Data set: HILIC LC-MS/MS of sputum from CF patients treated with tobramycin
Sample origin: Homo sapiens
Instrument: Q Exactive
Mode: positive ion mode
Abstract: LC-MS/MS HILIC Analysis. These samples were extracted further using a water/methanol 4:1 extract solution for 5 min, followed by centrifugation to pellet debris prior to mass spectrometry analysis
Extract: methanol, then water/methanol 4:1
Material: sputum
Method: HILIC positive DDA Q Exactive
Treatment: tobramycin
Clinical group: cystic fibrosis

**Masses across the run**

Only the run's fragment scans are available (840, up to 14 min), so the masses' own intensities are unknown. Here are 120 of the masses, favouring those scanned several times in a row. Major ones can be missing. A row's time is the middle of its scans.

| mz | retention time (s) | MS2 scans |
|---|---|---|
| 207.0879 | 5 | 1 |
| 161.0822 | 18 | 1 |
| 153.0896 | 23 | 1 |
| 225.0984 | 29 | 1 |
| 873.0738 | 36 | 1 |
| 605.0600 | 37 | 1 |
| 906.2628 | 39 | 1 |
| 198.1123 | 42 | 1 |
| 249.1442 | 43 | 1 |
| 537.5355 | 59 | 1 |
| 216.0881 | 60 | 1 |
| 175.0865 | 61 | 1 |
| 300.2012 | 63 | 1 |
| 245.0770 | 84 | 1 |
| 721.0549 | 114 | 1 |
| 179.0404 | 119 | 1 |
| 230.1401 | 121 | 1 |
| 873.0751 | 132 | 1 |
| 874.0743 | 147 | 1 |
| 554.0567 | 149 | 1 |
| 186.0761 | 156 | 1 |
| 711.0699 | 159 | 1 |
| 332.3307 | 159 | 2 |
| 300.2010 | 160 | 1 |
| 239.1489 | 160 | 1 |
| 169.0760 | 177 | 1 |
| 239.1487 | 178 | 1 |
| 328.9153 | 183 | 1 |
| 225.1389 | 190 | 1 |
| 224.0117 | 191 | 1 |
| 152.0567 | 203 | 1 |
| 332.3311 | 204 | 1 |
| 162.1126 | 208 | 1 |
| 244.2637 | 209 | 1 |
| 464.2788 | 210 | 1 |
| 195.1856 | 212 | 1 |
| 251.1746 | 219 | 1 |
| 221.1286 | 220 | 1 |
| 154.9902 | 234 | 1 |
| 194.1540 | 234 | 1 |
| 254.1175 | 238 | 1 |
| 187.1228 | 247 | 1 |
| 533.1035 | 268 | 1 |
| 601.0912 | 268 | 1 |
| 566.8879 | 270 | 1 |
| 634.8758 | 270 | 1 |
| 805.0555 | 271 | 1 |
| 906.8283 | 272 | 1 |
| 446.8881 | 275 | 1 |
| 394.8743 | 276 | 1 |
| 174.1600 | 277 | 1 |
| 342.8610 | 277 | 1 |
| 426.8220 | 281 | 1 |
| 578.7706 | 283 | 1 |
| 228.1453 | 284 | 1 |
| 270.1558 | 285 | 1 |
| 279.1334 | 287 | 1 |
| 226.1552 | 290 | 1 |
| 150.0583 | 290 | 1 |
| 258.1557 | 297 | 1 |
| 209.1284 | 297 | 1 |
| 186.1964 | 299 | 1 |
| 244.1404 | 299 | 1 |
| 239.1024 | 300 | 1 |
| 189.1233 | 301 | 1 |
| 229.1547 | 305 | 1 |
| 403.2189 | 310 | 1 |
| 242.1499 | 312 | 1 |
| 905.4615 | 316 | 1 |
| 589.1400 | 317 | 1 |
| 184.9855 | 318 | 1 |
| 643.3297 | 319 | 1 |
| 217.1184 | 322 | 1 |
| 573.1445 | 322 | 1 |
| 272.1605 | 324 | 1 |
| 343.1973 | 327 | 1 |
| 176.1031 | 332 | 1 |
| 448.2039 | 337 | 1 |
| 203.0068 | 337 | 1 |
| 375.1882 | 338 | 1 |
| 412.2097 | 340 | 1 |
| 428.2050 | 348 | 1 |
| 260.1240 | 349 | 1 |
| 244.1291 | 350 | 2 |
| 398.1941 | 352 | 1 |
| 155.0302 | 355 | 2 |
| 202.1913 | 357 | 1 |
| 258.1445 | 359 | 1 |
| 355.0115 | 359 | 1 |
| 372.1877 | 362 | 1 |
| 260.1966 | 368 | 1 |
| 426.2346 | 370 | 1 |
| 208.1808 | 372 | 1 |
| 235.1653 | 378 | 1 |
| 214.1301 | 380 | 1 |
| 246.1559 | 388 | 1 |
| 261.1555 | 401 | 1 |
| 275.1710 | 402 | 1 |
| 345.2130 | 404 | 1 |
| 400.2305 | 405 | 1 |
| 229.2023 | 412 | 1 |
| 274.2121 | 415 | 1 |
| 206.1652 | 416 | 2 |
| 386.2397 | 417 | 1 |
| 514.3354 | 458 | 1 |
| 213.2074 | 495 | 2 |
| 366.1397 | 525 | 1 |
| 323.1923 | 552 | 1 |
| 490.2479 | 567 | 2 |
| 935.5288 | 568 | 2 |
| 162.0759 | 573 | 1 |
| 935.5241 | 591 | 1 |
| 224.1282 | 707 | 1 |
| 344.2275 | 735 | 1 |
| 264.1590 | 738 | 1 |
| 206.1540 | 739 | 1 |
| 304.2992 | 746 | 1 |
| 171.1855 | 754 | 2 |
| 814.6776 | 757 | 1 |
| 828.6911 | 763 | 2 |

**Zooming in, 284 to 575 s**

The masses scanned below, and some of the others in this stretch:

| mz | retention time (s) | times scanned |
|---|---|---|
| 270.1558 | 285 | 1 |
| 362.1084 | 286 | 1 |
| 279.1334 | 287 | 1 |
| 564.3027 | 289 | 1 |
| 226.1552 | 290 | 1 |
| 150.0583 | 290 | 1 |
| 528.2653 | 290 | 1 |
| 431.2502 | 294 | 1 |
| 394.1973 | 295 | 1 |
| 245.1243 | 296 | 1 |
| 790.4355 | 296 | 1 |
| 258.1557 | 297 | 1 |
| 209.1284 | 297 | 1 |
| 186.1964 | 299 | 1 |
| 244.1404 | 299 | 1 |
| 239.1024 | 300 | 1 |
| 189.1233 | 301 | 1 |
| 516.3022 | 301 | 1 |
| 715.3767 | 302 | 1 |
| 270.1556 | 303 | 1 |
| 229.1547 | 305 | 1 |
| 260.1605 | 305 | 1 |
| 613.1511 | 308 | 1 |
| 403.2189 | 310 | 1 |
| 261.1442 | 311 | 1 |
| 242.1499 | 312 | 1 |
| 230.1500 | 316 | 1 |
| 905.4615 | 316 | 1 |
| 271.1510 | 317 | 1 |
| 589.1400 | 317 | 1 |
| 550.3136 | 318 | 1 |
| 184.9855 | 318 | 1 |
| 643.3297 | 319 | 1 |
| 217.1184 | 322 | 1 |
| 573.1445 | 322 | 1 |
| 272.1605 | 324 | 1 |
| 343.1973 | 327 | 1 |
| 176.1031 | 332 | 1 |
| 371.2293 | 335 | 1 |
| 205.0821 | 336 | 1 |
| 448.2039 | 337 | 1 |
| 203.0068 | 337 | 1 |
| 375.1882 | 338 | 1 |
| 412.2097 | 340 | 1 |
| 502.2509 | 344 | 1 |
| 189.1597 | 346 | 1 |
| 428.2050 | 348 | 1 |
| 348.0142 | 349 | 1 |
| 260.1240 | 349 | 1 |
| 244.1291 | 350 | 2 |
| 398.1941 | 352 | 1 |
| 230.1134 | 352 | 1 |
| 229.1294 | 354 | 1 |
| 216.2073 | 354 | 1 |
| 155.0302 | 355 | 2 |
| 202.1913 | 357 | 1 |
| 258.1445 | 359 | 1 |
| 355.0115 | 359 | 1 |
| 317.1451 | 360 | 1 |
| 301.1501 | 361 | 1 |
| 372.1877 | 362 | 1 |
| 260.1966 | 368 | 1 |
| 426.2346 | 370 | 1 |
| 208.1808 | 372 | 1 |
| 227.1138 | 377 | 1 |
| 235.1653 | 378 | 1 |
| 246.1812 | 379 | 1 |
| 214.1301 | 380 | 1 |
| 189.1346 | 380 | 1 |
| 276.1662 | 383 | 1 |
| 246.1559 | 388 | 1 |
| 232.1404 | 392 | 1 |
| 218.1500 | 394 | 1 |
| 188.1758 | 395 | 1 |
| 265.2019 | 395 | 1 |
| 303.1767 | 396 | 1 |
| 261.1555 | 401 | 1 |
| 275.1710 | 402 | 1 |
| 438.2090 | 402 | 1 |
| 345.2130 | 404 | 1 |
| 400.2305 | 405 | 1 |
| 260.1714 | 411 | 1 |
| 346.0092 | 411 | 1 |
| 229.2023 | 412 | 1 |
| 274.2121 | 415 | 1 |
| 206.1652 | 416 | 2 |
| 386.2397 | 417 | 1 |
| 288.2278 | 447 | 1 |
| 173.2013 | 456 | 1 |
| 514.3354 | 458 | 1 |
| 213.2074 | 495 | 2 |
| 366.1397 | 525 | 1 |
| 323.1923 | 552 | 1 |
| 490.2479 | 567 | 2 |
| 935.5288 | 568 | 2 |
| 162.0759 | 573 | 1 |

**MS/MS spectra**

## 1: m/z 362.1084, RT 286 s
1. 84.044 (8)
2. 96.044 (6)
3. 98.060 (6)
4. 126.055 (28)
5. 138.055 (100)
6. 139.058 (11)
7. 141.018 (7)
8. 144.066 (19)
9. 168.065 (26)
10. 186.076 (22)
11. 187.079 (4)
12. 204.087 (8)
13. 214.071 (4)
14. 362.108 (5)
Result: Composition C14H20NO10+; not identified further. Class: Organooxygen compounds.
Fragment ions:
- 362.108: C14H20NO10+ (precursor)
- 204.087: C8H14NO5+
- 186.076: C8H12NO4+
- 168.065: C8H10NO3+
- 144.066: C6H10NO3+
- 141.018: C6H5O4+
- 138.055: C7H8NO2+
- 126.055: C6H8NO2+
- 98.060: C5H8NO+
- 96.044: C5H6NO+
- 84.044: C4H6NO+

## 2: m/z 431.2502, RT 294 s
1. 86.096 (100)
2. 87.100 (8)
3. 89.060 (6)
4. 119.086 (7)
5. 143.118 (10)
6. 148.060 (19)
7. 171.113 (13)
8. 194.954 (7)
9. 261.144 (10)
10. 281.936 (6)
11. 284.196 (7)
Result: C19H35N4O7+; most likely C19H34N4O7 as [M+H]+. No structure assigned.
Possible structures for C19H34N4O7 [M+H]+ (probability):
- CCC(C)C(NC(=O)CN)C(=O)NC(C(=O)NC(CCC(=O)O)C(=O)O)C(C)CC (in silico) (8%)
- CCC(C)C(NC(=O)CN)C(=O)NC(CC(C)C)C(=O)NC(CCC(=O)O)C(=O)O (in silico) (4%)
- CC(C)CC(N)C(=O)NCC(=O)NC(CC(C)C)C(=O)NC(CCC(=O)O)C(=O)O (4%)
- none of these (84%)
Fragment ions:
- 284.196: C14H26N3O3+
- 261.144: C11H21N2O5+
- 171.113: C8H15N2O2+
- 148.060: C5H10NO4+
- 143.118: C7H15N2O+
- 119.086: C9H11+
- 89.060: C4H9O2+
- 86.096: C5H12N+

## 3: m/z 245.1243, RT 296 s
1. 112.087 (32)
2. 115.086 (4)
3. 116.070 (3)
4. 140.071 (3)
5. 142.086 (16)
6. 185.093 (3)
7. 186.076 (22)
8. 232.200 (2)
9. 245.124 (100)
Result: C9H17N4O4+; most likely C9H16N4O4 as [M+H]+. No structure assigned. Class: Carboxylic acids and derivatives.
Possible structures for C9H16N4O4 [M+H]+ (probability):
- CC(=O)C(=O)NC(CCCNC(=N)N)C(=O)O (in silico) (5%)
- CC(=O)C(=O)OC(=O)C(N)CCCN=C(N)N (5%)
- N=C(N)NCCC(O)C(C(=O)O)N1CCC1=O (4%)
- none of these (86%)
Fragment ions:
- 245.124: C9H17N4O4+ (precursor)
- 186.076: C8H12NO4+ (loss of CH5N3)
- 185.093: C8H13N2O3+ (loss of CH4N2O)
- 142.086: C7H12NO2+
- 140.071: C7H10NO2+
- 116.070: C5H10NO2+
- 115.086: C5H11N2O+
- 112.087: C5H10N3+

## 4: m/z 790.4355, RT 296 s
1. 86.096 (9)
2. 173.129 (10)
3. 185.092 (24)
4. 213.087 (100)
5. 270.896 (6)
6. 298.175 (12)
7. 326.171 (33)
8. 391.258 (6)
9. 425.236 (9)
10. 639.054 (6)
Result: C38H60N7O11+; most likely C38H59N7O11 as [M+H]+. No structure assigned.
Fragment ions:
- 425.236: C15H33N6O8+
- 326.171: C15H24N3O5+
- 298.175: C14H24N3O4+
- 213.087: C9H13N2O4+
- 185.092: C8H13N2O3+
- 173.129: C8H17N2O2+
- 86.096: C5H12N+

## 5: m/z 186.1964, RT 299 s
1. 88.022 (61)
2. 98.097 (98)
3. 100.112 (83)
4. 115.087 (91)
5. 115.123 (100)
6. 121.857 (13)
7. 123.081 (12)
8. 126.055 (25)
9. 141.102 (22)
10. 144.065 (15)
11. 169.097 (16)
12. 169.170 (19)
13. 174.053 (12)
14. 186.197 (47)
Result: C10H24N3+; most likely C10H23N3 as [M+H]+. No structure assigned.

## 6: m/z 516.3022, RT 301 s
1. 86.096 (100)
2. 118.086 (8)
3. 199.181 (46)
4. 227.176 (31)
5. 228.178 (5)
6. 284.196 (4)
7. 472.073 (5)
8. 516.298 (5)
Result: C23H42N5O8+; most likely C23H41N5O8 as [M+H]+. No structure assigned. Class: Polypeptides.
Fragment ions:
- 516.298: C23H42N5O8+ (precursor)
- 284.196: C14H26N3O3+
- 227.176: C12H23N2O2+
- 199.181: C11H23N2O+
- 118.086: C5H12NO2+
- 86.096: C5H12N+

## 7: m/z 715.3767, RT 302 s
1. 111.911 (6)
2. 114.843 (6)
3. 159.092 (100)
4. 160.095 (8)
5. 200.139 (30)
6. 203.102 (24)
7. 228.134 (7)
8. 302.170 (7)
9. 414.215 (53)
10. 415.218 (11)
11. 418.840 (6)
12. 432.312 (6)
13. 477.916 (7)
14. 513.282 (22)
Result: C34H51N8O9+; most likely C34H50N8O9 as [M+H]+. No structure assigned. Class: Polypeptides.
Fragment ions:
- 228.134: C10H18N3O3+
- 203.102: C8H15N2O4+
- 200.139: C9H18N3O2+
- 159.092: C10H11N2+

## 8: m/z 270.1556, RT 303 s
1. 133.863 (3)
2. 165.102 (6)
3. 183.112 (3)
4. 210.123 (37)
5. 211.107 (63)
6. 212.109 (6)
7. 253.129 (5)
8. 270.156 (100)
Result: C11H20N5O3+; most likely C11H19N5O3 as [M+H]+. No structure assigned. Class: Carboxylic acids and derivatives.
Fragment ions:
- 270.156: C11H20N5O3+ (precursor)
- 253.129: C11H17N4O3+ (loss of NH3)
- 211.107: C10H15N2O3+ (loss of CH5N3)
- 210.123: C10H16N3O2+ (loss of CH4N2O)
- 183.112: C9H15N2O2+ (loss of C2H5N3O)
- 165.102: C9H13N2O+

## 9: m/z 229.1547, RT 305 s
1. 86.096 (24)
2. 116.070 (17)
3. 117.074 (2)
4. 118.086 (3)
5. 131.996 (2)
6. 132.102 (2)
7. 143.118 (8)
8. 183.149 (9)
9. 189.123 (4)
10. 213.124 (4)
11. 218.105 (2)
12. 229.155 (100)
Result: C11H21N2O3+; most likely C11H20N2O3 as [M+H]+. No structure assigned. Class: Carboxylic acids and derivatives.
Fragment ions:
- 229.155: C11H21N2O3+ (precursor)
- 213.124: C10H17N2O3+ (loss of CH4)
- 189.123: C8H17N2O3+ (loss of C3H4)
- 183.149: C10H19N2O+ (loss of CH2O2)
- 143.118: C7H15N2O+ (loss of C4H6O2)
- 132.102: C6H14NO2+ (loss of C5H7NO)
- 118.086: C5H12NO2+
- 116.070: C5H10NO2+
- 86.096: C5H12N+

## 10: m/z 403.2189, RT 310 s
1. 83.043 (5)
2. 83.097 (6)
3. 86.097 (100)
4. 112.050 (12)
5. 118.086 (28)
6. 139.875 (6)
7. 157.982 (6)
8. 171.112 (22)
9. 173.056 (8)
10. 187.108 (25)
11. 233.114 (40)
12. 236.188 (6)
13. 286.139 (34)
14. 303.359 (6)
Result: C17H31N4O7+; most likely C17H30N4O7 as [M+H]+. No structure assigned. Class: Polypeptides.
Possible structures for C17H30N4O7 [M+H]+ (probability):
- CC(C)CC(N)C(=O)NCC(=O)NC(CC(=O)O)C(=O)NC(C(=O)O)C(C)C (in silico) (17%)
- none of these (83%)
Fragment ions:
- 286.139: C12H20N3O5+
- 233.114: C9H17N2O5+
- 187.108: C8H15N2O3+
- 173.056: C6H9N2O4+
- 171.112: C8H15N2O2+
- 157.982: C3N3O5+
- 118.086: C5H12NO2+
- 112.050: C4H6N3O+
- 86.097: C5H12N+

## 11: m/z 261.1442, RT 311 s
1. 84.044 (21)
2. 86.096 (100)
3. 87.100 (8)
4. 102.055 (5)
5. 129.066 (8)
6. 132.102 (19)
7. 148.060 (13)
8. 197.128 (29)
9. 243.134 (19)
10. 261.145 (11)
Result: C11H21N2O5+; most likely C11H20N2O5 as [M+H]+. No structure assigned. Class: Carboxylic acids and derivatives.
Possible structures for C11H20N2O5 [M+H]+ (probability):
- Glu-Leu, CC(C)CC(NC(=O)C(N)CCC(=O)O)C(=O)O (19%)
- glutamylisoleucine, CCC(C)C(NC(=O)C(N)CCC(=O)O)C(=O)O (10%)
- none of these (71%)
Fragment ions:
- 261.145: C11H21N2O5+ (precursor)
- 243.134: C11H19N2O4+ (loss of H2O)
- 197.128: C10H17N2O2+ (loss of CH2O2 + H2O)
- 148.060: C5H10NO4+
- 132.102: C6H14NO2+
- 129.066: C5H9N2O2+
- 102.055: C4H8NO2+
- 86.096: C5H12N+
- 84.044: C4H6NO+

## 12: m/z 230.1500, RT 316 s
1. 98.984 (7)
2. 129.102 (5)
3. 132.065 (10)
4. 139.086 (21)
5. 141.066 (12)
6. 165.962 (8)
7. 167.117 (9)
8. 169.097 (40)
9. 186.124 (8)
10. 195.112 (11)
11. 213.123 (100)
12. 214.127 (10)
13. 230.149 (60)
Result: C10H20N3O3+; most likely C10H19N3O3 as [M+H]+. No structure assigned.
Possible structures for C10H19N3O3 [M+H]+ (probability):
- CC(O)C1NC(=O)C(CCCCN)NC1=O (in silico) (15%)
- none of these (85%)
Fragment ions:
- 230.149: C10H20N3O3+ (precursor)
- 213.123: C10H17N2O3+ (loss of NH3)
- 195.112: C10H15N2O2+ (loss of H2O + NH3)
- 186.124: C8H16N3O2+ (loss of C2H4O)
- 169.097: C8H13N2O2+ (loss of C2H7NO)
- 167.117: C9H15N2O+ (loss of CH5NO2)
- 141.066: C6H9N2O2+ (loss of C4H11NO)
- 139.086: C7H11N2O+ (loss of C3H9NO2)
- 132.065: C5H10NO3+ (loss of C5H10N2)
- 129.102: C6H13N2O+

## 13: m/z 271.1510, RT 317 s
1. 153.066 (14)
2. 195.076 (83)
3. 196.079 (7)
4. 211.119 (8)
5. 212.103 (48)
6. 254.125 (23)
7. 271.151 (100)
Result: C10H19N6O3+; most likely C10H18N6O3 as [M+H]+. No structure assigned. Class: Carboxylic acids and derivatives.
Possible structures for C10H18N6O3 [M+H]+ (probability):
- N=C(N)NCCCC1NC(=O)C(CC(N)=O)NC1=O (in silico) (13%)
- none of these (87%)
Fragment ions:
- 271.151: C10H19N6O3+ (precursor)
- 254.125: C10H16N5O3+ (loss of NH3)
- 212.103: C9H14N3O3+ (loss of CH5N3)
- 211.119: C9H15N4O2+ (loss of CH4N2O)
- 153.066: C7H9N2O2+

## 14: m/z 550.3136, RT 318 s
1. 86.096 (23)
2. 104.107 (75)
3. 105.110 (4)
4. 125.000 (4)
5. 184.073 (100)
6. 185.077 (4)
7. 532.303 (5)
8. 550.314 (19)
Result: Composition C26H49NO9P+; not identified further. Class: Glycerophospholipids.
Fragment ions:
- 550.314: C26H49NO9P+ (precursor)
- 532.303: C26H47NO8P+ (loss of H2O)
- 184.073: C5H15NO4P+
- 104.107: C5H14NO+
- 86.096: C5H12N+

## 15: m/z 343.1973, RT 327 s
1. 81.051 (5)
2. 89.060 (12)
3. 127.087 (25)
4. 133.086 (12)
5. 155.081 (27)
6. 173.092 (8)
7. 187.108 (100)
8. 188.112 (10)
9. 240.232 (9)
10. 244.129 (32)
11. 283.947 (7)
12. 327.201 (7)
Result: C15H27N4O5+; most likely C15H26N4O5 as [M+H]+. No structure assigned. Class: Polypeptides.
Possible structures for C15H26N4O5 [M+H]+ (probability):
- CC(NC(=O)C1CCCN1C(=O)CNC(=O)C(N)C(C)C)C(=O)O (in silico) (22%)
- none of these (78%)
Fragment ions:
- 244.129: C10H18N3O4+ (loss of C5H9NO)
- 187.108: C8H15N2O3+
- 173.092: C7H13N2O3+
- 155.081: C7H11N2O2+
- 133.086: C6H13O3+
- 127.087: C6H11N2O+
- 89.060: C4H9O2+

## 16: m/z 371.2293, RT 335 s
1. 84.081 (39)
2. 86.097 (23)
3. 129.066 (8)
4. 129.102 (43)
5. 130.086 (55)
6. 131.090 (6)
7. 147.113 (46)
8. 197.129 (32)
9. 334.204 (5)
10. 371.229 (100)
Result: C17H31N4O5+; most likely C17H30N4O5 as [M+H]+. No structure assigned. Class: Polypeptides.
Possible structures (probability):
- Pyroglutamylisoleucyllysine, CCC(C)C(NC(=O)C1CCC(=O)N1)C(=O)NC(CCCCN)C(=O)O as [M+H]+ (22%)
- PyroGlu-Leu-Lys, CC(C)CC(NC(=O)C1CCC(=O)N1)C(=O)NC(CCCCN)C(=O)O as [M+H]+ (7%)
- glutamylisoleucyllysine, CCC(C)C(NC(=O)C(N)CCC(=O)O)C(=O)NC(CCCCN)C(=O)O as [M+H-H2O]+ (4%)
- glutamylleucyllysine, CC(C)CC(NC(=O)C(N)CCC(=O)O)C(=O)NC(CCCCN)C(=O)O as [M+H-H2O]+ (4%)
- none of these (63%)
Fragment ions:
- 371.229: C17H31N4O5+ (precursor)
- 197.129: C10H17N2O2+
- 147.113: C6H15N2O2+
- 130.086: C6H12NO2+
- 129.102: C6H13N2O+
- 129.066: C5H9N2O2+
- 86.097: C5H12N+
- 84.081: C5H10N+

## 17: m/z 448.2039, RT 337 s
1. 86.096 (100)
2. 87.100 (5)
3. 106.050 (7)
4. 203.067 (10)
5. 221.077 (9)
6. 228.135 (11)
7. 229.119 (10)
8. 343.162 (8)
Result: C17H30N5O9+; most likely C17H29N5O9 as [M+H]+. No structure assigned. Class: Polypeptides.
Possible structures for C17H29N5O9 [M+H]+ (probability):
- CC(C)CC(N)C(=O)NC(CC(N)=O)C(=O)NC(CC(=O)O)C(=O)NC(CO)C(=O)O (in silico) (5%)
- CC(C)CC(NC(=O)CNC(=O)CN)C(=O)NC(CC(=O)O)C(=O)NC(CO)C(=O)O (in silico) (5%)
- none of these (90%)
Fragment ions:
- 343.162: C14H23N4O6+
- 229.119: C10H17N2O4+
- 228.135: C10H18N3O3+
- 221.077: C7H13N2O6+
- 203.067: C7H11N2O5+
- 106.050: C3H8NO3+
- 86.096: C5H12N+

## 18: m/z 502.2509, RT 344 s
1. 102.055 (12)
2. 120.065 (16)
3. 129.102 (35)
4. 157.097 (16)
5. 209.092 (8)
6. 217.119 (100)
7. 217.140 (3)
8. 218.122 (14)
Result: Composition C21H36N5O9+; not identified further.
Fragment ions:
- 217.119: C9H17N2O4+
- 209.092: C10H13N2O3+
- 157.097: C7H13N2O2+
- 129.102: C6H13N2O+
- 120.065: C4H10NO3+
- 102.055: C4H8NO2+

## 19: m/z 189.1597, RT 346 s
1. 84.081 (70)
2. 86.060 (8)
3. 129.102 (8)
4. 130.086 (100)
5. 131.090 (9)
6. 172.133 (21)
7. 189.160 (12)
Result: Composition C9H21N2O2+; not identified further. Class: Carboxylic acids and derivatives.
Fragment ions:
- 189.160: C9H21N2O2+ (precursor)
- 172.133: C9H18NO2+ (loss of NH3)
- 130.086: C6H12NO2+ (loss of C3H9N)
- 129.102: C6H13N2O+ (loss of C3H8O)
- 86.060: C4H8NO+
- 84.081: C5H10N+

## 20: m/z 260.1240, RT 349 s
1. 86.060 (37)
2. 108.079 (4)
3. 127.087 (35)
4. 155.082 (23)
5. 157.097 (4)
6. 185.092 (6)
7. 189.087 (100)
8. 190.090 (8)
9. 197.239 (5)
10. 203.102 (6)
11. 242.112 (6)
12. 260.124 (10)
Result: C10H18N3O5+; most likely C10H17N3O5 as [M+H]+. No structure assigned. Class: Carboxylic acids and derivatives.
Possible structures for C10H17N3O5 [M+H]+ (probability):
- CC(N)C(=O)N1CC(O)CC1C(=O)NCC(=O)O (27%)
- none of these (73%)
Fragment ions:
- 260.124: C10H18N3O5+ (precursor)
- 242.112: C10H16N3O4+ (loss of H2O)
- 203.102: C8H15N2O4+ (loss of C2H3NO)
- 189.087: C7H13N2O4+ (loss of C3H5NO)
- 185.092: C8H13N2O3+ (loss of C2H5NO2)
- 157.097: C7H13N2O2+
- 155.082: C7H11N2O2+
- 127.087: C6H11N2O+
- 86.060: C4H8NO+

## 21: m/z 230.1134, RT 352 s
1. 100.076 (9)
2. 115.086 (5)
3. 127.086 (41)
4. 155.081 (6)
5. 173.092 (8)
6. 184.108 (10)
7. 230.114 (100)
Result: Composition C9H16N3O4+; not identified further.
Fragment ions:
- 230.114: C9H16N3O4+ (precursor)
- 184.108: C8H14N3O2+ (loss of CH2O2)
- 173.092: C7H13N2O3+ (loss of C2H3NO)
- 155.081: C7H11N2O2+ (loss of C2H5NO2)
- 127.086: C6H11N2O+
- 115.086: C5H11N2O+
- 100.076: C5H10NO+

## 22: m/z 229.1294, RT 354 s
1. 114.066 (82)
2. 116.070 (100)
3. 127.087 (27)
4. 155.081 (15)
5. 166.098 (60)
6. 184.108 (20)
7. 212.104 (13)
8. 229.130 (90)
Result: C9H17N4O3+; most likely C9H16N4O3 as [M+H]+. No structure assigned. Class: Carboxylic acids and derivatives.
Possible structures for C9H16N4O3 [M+H]+ (probability):
- CC1NC(=NCCCC(N)C(=O)O)N=C1O (47%)
- none of these (53%)
Fragment ions:
- 229.130: C9H17N4O3+ (precursor)
- 212.104: C9H14N3O3+ (loss of NH3)
- 184.108: C8H14N3O2+ (loss of CH3NO)
- 166.098: C8H12N3O+ (loss of CH5NO2)
- 155.081: C7H11N2O2+ (loss of C2H6N2O)
- 127.087: C6H11N2O+
- 116.070: C5H10NO2+
- 114.066: C4H8N3O+

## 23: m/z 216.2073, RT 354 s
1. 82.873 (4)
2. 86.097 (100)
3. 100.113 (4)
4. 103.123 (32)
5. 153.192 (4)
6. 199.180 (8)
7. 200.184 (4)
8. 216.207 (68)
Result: C11H26N3O+; most likely C11H25N3O as [M+H]+. No structure assigned. Class: Carboxylic acids and derivatives.
Possible structures for C11H25N3O [M+H]+ (probability):
- CC(C)CC(N)C(=O)NCCCCCN (in silico) (12%)
- CCC(C)C(N)C(=O)NCCCCCN (in silico) (7%)
- none of these (81%)
Fragment ions:
- 216.207: C11H26N3O+ (precursor)
- 199.180: C11H23N2O+ (loss of NH3)
- 103.123: C5H15N2+
- 100.113: C6H14N+
- 86.097: C5H12N+

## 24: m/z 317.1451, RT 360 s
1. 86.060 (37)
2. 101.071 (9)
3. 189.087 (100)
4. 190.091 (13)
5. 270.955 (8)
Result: C12H21N4O6+; most likely C12H20N4O6 as [M+H]+. No structure assigned. Class: Carboxylic acids and derivatives.
Possible structures for C12H20N4O6 [M+H]+ (probability):
- CC(NC(=O)CN)C(=O)N1CC(O)CC1C(=O)NCC(=O)O (in silico) (16%)
- none of these (84%)
Fragment ions:
- 189.087: C7H13N2O4+
- 101.071: C4H9N2O+
- 86.060: C4H8NO+

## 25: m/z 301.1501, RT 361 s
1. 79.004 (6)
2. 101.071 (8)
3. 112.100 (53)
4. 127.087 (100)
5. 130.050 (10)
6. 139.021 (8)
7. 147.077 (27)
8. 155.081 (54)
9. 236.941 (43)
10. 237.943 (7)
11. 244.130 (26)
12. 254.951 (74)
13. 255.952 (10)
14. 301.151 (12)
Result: Low-mass fragments fit 155.081 C7H11N2O2+, 147.077 C5H11N2O3+, 130.050 C5H8NO3+, 127.087 C6H11N2O+, 101.071 C4H9N2O+. No formula scored well. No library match.

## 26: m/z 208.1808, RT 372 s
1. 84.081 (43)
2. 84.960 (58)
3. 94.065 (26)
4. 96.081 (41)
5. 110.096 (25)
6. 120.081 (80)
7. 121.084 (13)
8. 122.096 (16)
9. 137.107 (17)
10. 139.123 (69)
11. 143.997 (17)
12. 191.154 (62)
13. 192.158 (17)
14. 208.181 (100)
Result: Best ion formula, uncertain: C12H22N3+. Another ion of the same compound would help confirm this.
Fragment ions:
- 208.181: C12H22N3+ (precursor)
- 191.154: C12H19N2+ (loss of NH3)
- 139.123: C8H15N2+ (loss of C4H7N)
- 137.107: C8H13N2+ (loss of C4H9N)
- 122.096: C8H12N+ (loss of C4H10N2)
- 120.081: C8H10N+ (loss of C4H12N2)
- 110.096: C7H12N+ (loss of C5H10N2)
- 96.081: C6H10N+
- 94.065: C6H8N+
- 84.081: C5H10N+

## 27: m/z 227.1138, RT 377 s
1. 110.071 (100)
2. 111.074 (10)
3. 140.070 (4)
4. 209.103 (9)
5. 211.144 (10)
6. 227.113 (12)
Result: C9H15N4O3+; most likely C9H14N4O3 as [M+H]+. No structure assigned. Class: Carboxylic acids and derivatives.
Fragment ions:
- 227.113: C9H15N4O3+ (precursor)
- 209.103: C9H13N4O2+ (loss of H2O)
- 140.070: C7H10NO2+ (loss of C2H5N3O)
- 110.071: C5H8N3+

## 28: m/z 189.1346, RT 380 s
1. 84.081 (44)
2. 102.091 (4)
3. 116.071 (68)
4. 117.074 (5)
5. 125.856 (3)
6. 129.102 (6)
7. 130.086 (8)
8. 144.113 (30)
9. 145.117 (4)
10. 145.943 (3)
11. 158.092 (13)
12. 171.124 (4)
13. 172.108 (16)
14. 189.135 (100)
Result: Composition C7H17N4O2+; not identified further. Class: Carboxylic acids and derivatives.
Fragment ions:
- 189.135: C7H17N4O2+ (precursor)
- 172.108: C7H14N3O2+ (loss of NH3)
- 171.124: C7H15N4O+ (loss of H2O)
- 158.092: C6H12N3O2+ (loss of CH5N)
- 144.113: C6H14N3O+ (loss of CH3NO)
- 130.086: C6H12NO2+ (loss of CH5N3)
- 129.102: C6H13N2O+ (loss of CH4N2O)
- 116.071: C5H10NO2+ (loss of C2H7N3)
- 102.091: C5H12NO+ (loss of C2H5N3O)
- 84.081: C5H10N+

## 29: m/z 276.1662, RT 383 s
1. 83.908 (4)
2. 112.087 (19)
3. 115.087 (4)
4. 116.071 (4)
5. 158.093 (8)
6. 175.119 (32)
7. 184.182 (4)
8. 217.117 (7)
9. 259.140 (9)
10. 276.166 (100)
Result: C10H22N5O4+; most likely C10H21N5O4 as [M+H]+. No structure assigned. Class: Carboxylic acids and derivatives.
Possible structures for C10H21N5O4 [M+H]+ (probability):
- CC(O)C(N)C(=O)NC(CCCN=C(N)N)C(=O)O (27%)
- Arginylthreonine, CC(O)C(NC(=O)C(N)CCCNC(=N)N)C(=O)O (7%)
- none of these (66%)
Fragment ions:
- 276.166: C10H22N5O4+ (precursor)
- 259.140: C10H19N4O4+ (loss of NH3)
- 175.119: C6H15N4O2+
- 158.093: C6H12N3O2+
- 116.071: C5H10NO2+
- 115.087: C5H11N2O+
- 112.087: C5H10N3+

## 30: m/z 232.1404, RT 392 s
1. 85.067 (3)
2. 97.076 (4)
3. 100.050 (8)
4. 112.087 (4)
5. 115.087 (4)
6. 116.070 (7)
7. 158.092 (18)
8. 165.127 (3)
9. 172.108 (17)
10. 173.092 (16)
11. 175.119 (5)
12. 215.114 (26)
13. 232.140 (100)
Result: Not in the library, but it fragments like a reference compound (CCC(=O)NC(CCCN=C(N)N)C(=O)O) offset by +0.9952 = +N -CH. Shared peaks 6, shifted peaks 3. So [M+H]+ of C8H17N5O3. The link is tentative.
Fragment ions:
- 232.140: C8H18N5O3+ (precursor)
- 215.114: C8H15N4O3+ (loss of NH3)
- 175.119: C6H15N4O2+ (loss of C2H3NO)
- 173.092: C7H13N2O3+ (loss of CH5N3)
- 172.108: C7H14N3O2+ (loss of CH4N2O)
- 158.092: C6H12N3O2+ (loss of C2H6N2O)
- 116.070: C5H10NO2+
- 115.087: C5H11N2O+
- 112.087: C5H10N3+
- 97.076: C5H9N2+

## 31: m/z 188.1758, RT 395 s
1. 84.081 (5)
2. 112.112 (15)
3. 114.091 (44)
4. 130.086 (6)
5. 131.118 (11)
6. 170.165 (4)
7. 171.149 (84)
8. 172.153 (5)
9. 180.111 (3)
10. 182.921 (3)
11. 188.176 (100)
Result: Neutral formula C9H21N3O ([M+H]+); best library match N8-Acetylspermidine, SMILES CC(O)=NCCCCNCCCN. Compound class: Organic acids and derivatives / Carboximidic acids and derivatives.
Fragment ions:
- 188.176: C9H22N3O+ (precursor)
- 171.149: C9H19N2O+ (loss of NH3)
- 170.165: C9H20N3+ (loss of H2O)
- 131.118: C6H15N2O+ (piece *NCCCCN=C(C)O)
- 114.091: C6H12NO+ (piece *CCCCN=C(C)O)
- 112.112: C7H14N+ (loss of C2H8N2O)

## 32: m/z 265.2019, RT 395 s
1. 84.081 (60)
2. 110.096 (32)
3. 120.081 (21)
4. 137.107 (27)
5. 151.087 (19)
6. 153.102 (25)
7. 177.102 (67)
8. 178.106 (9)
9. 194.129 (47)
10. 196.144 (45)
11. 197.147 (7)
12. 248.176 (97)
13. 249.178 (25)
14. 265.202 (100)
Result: Best ion formula, uncertain: C14H25N4O+.
Fragment ions:
- 265.202: C14H25N4O+ (precursor)
- 248.176: C14H22N3O+ (loss of NH3)
- 196.144: C10H18N3O+ (loss of C4H7N)
- 194.129: C10H16N3O+ (loss of C4H9N)
- 177.102: C10H13N2O+ (loss of C4H12N2)
- 153.102: C8H13N2O+
- 151.087: C8H11N2O+
- 137.107: C8H13N2+
- 120.081: C8H10N+
- 110.096: C7H12N+
- 84.081: C5H10N+

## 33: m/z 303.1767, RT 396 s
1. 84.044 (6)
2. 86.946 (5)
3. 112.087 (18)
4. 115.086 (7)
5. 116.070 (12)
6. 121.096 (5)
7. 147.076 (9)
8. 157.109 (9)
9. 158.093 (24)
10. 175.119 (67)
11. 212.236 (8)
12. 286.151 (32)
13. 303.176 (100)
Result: The ion is best explained as C11H23N6O4+.
Fragment ions:
- 303.176: C11H23N6O4+ (precursor)
- 286.151: C11H20N5O4+ (loss of NH3)
- 175.119: C6H15N4O2+
- 158.093: C6H12N3O2+
- 157.109: C6H13N4O+
- 147.076: C5H11N2O3+
- 116.070: C5H10NO2+
- 115.086: C5H11N2O+
- 112.087: C5H10N3+
- 84.044: C4H6NO+

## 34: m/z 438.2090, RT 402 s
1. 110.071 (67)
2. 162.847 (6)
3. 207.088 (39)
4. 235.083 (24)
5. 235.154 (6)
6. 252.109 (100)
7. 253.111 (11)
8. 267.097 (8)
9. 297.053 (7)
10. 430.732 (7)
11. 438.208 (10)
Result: C18H28N7O6+; most likely C18H27N7O6 as [M+H]+. No structure assigned. Class: Polypeptides.
Possible structures for C18H27N7O6 [M+H]+ (probability):
- CC(NC(=O)C1CCCN1C(=O)C(CC(N)=O)NC(=O)C(N)Cc1cnc[nH]1)C(=O)O (in silico) (22%)
- none of these (78%)
Fragment ions:
- 438.208: C18H28N7O6+ (precursor)
- 267.097: C12H15N2O5+
- 252.109: C10H14N5O3+
- 235.154: C11H23O5+
- 235.083: C10H11N4O3+
- 207.088: C9H11N4O2+
- 110.071: C5H8N3+

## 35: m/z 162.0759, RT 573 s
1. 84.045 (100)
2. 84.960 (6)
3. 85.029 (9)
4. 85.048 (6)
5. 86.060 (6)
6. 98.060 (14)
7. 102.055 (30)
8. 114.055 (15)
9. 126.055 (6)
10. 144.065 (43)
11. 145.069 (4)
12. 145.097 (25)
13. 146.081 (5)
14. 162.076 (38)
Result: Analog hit: .gamma.-Amino-.beta.-hydroxybutyric acid | NCC(O)CC(=O)O | [M+H]+ | delta +42.0106 | +C2H2O. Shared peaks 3, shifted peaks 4. Formula C6H11NO4, [M+H]+. The formula is firmer than the structure.
Fragment ions:
- 162.076: C6H12NO4+ (precursor)
- 144.065: C6H10NO3+ (loss of H2O)
- 126.055: C6H8NO2+ (loss of 2 H2O)
- 102.055: C4H8NO2+ (loss of C2H4O2)
- 98.060: C5H8NO+ (loss of CH2O2 + H2O)
- 86.060: C4H8NO+ (loss of C2H4O3)
- 85.029: C4H5O2+ (loss of C2H7NO2)
- 84.045: C4H6NO+ (loss of C2H6O3)

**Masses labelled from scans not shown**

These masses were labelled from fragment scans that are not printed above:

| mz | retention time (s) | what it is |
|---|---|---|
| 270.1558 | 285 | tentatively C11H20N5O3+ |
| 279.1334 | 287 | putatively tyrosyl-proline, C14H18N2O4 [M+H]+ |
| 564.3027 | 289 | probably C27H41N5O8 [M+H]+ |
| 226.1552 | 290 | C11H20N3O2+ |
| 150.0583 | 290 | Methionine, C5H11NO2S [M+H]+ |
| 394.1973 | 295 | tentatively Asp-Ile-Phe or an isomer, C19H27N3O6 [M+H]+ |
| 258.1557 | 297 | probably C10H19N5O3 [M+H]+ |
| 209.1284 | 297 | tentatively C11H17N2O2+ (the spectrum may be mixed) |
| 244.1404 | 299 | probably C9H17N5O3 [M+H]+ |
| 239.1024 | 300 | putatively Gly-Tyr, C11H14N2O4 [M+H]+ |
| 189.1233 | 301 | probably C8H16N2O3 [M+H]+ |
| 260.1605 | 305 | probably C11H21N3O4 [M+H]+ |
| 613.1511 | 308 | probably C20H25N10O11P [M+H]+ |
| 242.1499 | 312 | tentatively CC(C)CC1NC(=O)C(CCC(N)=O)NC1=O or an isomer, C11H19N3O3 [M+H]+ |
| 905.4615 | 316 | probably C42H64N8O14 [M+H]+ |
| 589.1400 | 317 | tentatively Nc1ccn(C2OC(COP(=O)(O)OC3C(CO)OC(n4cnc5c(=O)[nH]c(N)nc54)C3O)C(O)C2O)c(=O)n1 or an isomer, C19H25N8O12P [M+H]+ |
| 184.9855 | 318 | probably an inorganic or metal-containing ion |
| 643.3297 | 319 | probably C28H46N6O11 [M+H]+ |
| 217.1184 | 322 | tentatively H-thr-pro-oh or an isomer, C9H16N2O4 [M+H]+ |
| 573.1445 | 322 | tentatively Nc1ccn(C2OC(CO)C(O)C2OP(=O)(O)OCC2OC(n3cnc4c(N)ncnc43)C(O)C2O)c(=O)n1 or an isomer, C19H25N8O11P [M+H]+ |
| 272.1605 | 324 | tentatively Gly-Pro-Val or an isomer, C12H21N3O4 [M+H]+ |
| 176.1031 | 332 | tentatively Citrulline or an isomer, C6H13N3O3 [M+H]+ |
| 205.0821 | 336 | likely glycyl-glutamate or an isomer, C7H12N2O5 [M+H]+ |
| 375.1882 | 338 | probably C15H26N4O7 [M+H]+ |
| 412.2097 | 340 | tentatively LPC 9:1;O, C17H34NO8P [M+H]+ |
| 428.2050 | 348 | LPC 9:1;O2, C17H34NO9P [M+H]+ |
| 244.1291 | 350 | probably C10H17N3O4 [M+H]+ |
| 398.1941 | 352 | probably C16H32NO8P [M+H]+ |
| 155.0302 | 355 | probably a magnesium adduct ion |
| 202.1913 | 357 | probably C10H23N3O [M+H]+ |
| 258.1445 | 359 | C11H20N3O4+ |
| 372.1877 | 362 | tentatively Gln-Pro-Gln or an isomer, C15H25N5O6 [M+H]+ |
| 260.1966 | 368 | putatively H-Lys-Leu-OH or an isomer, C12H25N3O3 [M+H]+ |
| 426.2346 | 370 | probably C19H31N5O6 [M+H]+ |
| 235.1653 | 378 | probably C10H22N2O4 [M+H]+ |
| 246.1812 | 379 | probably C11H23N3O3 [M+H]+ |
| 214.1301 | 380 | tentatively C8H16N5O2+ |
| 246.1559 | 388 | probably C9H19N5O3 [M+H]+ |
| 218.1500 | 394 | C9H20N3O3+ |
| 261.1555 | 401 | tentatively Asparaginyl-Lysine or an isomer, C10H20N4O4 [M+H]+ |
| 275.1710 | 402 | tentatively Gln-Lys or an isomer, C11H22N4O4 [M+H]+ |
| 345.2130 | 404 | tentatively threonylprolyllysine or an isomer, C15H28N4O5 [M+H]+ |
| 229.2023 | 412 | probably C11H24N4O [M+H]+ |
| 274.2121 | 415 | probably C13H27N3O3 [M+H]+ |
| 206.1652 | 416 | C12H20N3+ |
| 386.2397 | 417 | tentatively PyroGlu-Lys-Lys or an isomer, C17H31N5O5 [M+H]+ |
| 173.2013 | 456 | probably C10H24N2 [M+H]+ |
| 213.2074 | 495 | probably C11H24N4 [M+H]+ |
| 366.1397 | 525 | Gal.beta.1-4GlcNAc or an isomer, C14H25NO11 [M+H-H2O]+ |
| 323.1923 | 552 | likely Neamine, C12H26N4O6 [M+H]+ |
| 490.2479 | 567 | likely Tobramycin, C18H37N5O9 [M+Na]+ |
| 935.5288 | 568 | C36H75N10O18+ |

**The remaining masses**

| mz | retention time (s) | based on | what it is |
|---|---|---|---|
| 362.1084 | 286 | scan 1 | C14H20NO10+ |
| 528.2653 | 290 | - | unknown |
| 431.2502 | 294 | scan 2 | probably C19H34N4O7 [M+H]+ |
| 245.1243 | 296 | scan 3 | probably C9H16N4O4 [M+H]+ |
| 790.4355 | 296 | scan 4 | probably C38H59N7O11 [M+H]+ |
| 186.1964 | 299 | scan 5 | probably C10H23N3 [M+H]+ |
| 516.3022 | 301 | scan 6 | probably C23H41N5O8 [M+H]+ |
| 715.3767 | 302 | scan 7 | probably C34H50N8O9 [M+H]+ |
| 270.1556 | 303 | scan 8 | probably C11H19N5O3 [M+H]+ |
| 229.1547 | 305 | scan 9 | probably C11H20N2O3 [M+H]+ |
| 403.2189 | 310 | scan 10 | probably C17H30N4O7 [M+H]+ |
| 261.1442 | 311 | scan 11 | probably C11H20N2O5 [M+H]+ |
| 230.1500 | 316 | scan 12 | probably C10H19N3O3 [M+H]+ |
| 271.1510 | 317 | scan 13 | probably C10H18N6O3 [M+H]+ |
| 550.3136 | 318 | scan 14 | C26H49NO9P+ |
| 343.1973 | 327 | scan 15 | probably C15H26N4O5 [M+H]+ |
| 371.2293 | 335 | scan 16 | probably C17H30N4O5 [M+H]+ |
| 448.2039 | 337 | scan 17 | probably C17H29N5O9 [M+H]+ |
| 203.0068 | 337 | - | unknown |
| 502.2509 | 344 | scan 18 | C21H36N5O9+ |
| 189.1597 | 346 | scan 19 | C9H21N2O2+ |
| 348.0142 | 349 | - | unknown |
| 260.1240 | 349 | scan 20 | probably C10H17N3O5 [M+H]+ |
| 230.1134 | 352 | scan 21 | C9H16N3O4+ |
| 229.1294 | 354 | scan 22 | probably C9H16N4O3 [M+H]+ |
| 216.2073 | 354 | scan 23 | probably C11H25N3O [M+H]+ |
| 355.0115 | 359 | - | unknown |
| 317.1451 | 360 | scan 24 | probably C12H20N4O6 [M+H]+ |
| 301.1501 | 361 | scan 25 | unknown |
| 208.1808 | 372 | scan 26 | tentatively C12H22N3+ |
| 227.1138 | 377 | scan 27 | probably C9H14N4O3 [M+H]+ |
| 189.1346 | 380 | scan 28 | C7H17N4O2+ |
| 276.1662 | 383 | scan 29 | probably C10H21N5O4 [M+H]+ |
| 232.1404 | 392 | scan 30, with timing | probably C8H17N5O3 [M+H]+, though it may just be [M+2Na-H]+ of the molecule that gives 188.1758 (putatively N8-Acetylspermidine) |
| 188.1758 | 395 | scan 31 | putatively N8-Acetylspermidine, C9H21N3O [M+H]+ |
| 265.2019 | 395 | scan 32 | tentatively C14H25N4O+ |
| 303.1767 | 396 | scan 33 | C11H23N6O4+ |
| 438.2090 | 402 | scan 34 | probably C18H27N7O6 [M+H]+ |
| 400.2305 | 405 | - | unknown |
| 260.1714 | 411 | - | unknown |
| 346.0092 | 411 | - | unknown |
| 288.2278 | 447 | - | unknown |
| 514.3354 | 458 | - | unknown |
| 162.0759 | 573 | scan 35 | probably C6H11NO4 [M+H]+ |